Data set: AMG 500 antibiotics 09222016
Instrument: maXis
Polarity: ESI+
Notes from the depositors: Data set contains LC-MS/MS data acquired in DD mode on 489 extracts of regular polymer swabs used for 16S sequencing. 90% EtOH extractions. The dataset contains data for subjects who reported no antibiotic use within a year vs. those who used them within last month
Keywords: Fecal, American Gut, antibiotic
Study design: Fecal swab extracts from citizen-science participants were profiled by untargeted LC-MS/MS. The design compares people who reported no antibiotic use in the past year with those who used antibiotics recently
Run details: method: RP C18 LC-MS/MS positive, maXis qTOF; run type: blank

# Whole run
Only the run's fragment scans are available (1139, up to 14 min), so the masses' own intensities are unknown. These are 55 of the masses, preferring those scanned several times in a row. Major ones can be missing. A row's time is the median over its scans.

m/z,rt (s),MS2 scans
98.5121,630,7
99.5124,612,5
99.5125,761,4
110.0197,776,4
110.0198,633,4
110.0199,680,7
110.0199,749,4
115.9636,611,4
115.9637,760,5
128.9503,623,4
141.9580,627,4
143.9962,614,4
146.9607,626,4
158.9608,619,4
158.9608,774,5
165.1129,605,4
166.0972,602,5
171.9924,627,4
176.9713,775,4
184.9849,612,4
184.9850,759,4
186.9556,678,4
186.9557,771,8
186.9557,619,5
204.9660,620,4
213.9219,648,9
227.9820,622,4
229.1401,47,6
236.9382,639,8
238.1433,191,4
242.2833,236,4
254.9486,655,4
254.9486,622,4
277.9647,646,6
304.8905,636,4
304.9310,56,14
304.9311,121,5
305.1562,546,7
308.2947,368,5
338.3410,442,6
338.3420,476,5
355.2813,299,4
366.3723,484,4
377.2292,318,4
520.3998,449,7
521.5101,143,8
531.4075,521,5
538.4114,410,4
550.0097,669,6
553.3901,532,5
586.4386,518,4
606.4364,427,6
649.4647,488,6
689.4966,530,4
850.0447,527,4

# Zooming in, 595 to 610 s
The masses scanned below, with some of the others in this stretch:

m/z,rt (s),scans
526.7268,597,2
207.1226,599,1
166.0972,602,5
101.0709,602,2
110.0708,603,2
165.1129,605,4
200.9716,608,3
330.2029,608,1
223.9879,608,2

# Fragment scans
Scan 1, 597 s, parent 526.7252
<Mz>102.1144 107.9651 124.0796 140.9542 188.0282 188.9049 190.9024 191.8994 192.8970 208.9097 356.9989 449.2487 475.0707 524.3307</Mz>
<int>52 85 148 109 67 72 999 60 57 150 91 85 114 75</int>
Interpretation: Likely inorganic or metal-containing ion. Confidence 0.80.

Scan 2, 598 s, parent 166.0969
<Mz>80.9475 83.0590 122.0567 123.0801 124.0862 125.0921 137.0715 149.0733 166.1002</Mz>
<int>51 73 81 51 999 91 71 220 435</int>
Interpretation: Losses from the precursor: C2H2O to 124.0862. C8H12N3O+; most likely C8H11N3O as [M+H]+. No structure assigned. This scan alone may not settle the call. Confidence 0.80.
Structure candidates for C8H11N3O [M+H]+, most likely first: N-(2,5-dimethylpyrimidin-4-yl)acetamide, CC(=O)Nc1nc(C)ncc1C (in silico), p=7%; CC(=O)Nc1cnc(C)nc1C (in silico), p=3%; CC(=O)Nc1nc(C)cnc1C (in silico), p=3%; other, p=87%

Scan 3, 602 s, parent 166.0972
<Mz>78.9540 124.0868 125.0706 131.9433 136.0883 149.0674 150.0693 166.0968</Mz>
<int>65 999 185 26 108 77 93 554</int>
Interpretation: Assigned product ions: 125.0706 C6H9N2O+, 124.0868 C6H10N3+. C8H12N3O+; most likely C8H11N3O as [M+H]+. No structure assigned. Confidence 0.93.
Structure candidates for C8H11N3O [M+H]+, most likely first: CC(=O)Nc1cc(C)cc(N)n1 (in silico), p=7%; CC(=O)Nc1nc(N)ccc1C (in silico), p=4%; CC(=O)Nc1ccc(C)c(N)n1 (in silico), p=4%; other, p=85%

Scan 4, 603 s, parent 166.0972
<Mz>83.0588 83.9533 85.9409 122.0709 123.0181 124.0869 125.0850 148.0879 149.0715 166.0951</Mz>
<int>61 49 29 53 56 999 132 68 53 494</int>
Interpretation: Losses from the precursor: C2H2O to 124.0869. C8H12N3O+; most likely C8H11N3O as [M+H]+. No structure assigned. Confidence 0.87.
Structure candidates for C8H11N3O [M+H]+, most likely first: N-(2,5-dimethylpyrimidin-4-yl)acetamide, CC(=O)Nc1nc(C)ncc1C (in silico), p=9%; CC(=O)Nc1cnc(C)nc1C (in silico), p=4%; CC(=O)Nc1nc(C)cnc1C (in silico), p=4%; other, p=83%

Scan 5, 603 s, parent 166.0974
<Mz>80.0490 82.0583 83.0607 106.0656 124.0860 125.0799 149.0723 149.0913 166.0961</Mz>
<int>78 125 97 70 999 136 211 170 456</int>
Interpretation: Losses from the precursor: C2H2O to 124.0860. C8H12N3O+; most likely C8H11N3O as [M+H]+. No structure assigned. This scan alone may not settle the call. Confidence 0.84.
Structure candidates for C8H11N3O [M+H]+, most likely first: N-(2,5-dimethylpyrimidin-4-yl)acetamide, CC(=O)Nc1nc(C)ncc1C (in silico), p=8%; CC(=O)Nc1cnc(C)nc1C (in silico), p=4%; CC(=O)Nc1nc(C)cnc1C (in silico), p=3%; other, p=85%

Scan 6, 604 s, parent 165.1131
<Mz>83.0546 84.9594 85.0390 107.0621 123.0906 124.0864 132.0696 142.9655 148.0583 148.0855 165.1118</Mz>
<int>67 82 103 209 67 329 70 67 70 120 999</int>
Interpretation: Losses from the precursor: NH3 to 148.0855. No formula scored well. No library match.

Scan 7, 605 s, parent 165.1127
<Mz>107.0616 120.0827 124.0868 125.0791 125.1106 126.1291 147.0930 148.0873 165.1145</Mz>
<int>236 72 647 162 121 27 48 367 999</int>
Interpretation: Ion formula C8H13N4+; adduct and structure open. This scan alone may not settle the call. Confidence 0.96.

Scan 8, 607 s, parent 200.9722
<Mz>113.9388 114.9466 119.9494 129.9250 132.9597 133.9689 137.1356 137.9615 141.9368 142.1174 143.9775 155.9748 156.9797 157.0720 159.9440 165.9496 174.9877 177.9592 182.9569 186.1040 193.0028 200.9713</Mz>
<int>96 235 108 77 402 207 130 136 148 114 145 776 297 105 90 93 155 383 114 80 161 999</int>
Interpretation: Best ion formula, uncertain: C9H3ClNaO2+. This scan alone may not settle the call.

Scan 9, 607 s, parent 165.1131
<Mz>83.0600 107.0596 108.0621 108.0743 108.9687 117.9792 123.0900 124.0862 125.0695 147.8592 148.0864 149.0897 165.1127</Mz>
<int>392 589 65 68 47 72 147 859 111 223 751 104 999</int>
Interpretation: Fragments: 148.0864 C8H10N3+, 124.0862 C6H10N3+, 107.0596 C6H7N2+, 83.0600 C4H7N2+. Ion formula C8H13N4+; adduct and structure open. Confidence 1.00.

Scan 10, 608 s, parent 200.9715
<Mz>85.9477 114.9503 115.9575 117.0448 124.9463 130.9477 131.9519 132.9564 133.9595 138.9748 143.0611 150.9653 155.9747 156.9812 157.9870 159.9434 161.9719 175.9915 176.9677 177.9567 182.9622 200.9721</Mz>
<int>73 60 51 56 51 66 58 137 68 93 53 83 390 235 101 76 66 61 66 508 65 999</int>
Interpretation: Losses from the precursor: CO2 to 156.9812. Best ion formula, uncertain: C9H3ClNaO2+.

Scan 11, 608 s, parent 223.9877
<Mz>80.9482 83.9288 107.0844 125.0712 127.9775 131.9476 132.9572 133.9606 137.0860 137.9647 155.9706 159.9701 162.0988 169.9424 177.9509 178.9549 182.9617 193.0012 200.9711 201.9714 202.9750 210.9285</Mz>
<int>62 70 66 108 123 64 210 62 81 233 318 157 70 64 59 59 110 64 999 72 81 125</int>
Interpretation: Likely inorganic or metal-containing ion. This scan alone may not settle the call. Confidence 0.78.

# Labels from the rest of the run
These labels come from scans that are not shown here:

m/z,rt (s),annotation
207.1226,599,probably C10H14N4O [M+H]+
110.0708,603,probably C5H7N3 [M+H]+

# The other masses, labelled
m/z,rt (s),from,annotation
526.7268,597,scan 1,probably an inorganic or metal-containing ion
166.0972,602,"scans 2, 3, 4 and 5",probably C8H11N3O [M+H]+
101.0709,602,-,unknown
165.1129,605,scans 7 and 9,probably C8H13N4+
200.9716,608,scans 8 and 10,tentatively C9H3ClNaO2+
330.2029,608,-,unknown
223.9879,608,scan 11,probably an inorganic or metal-containing ion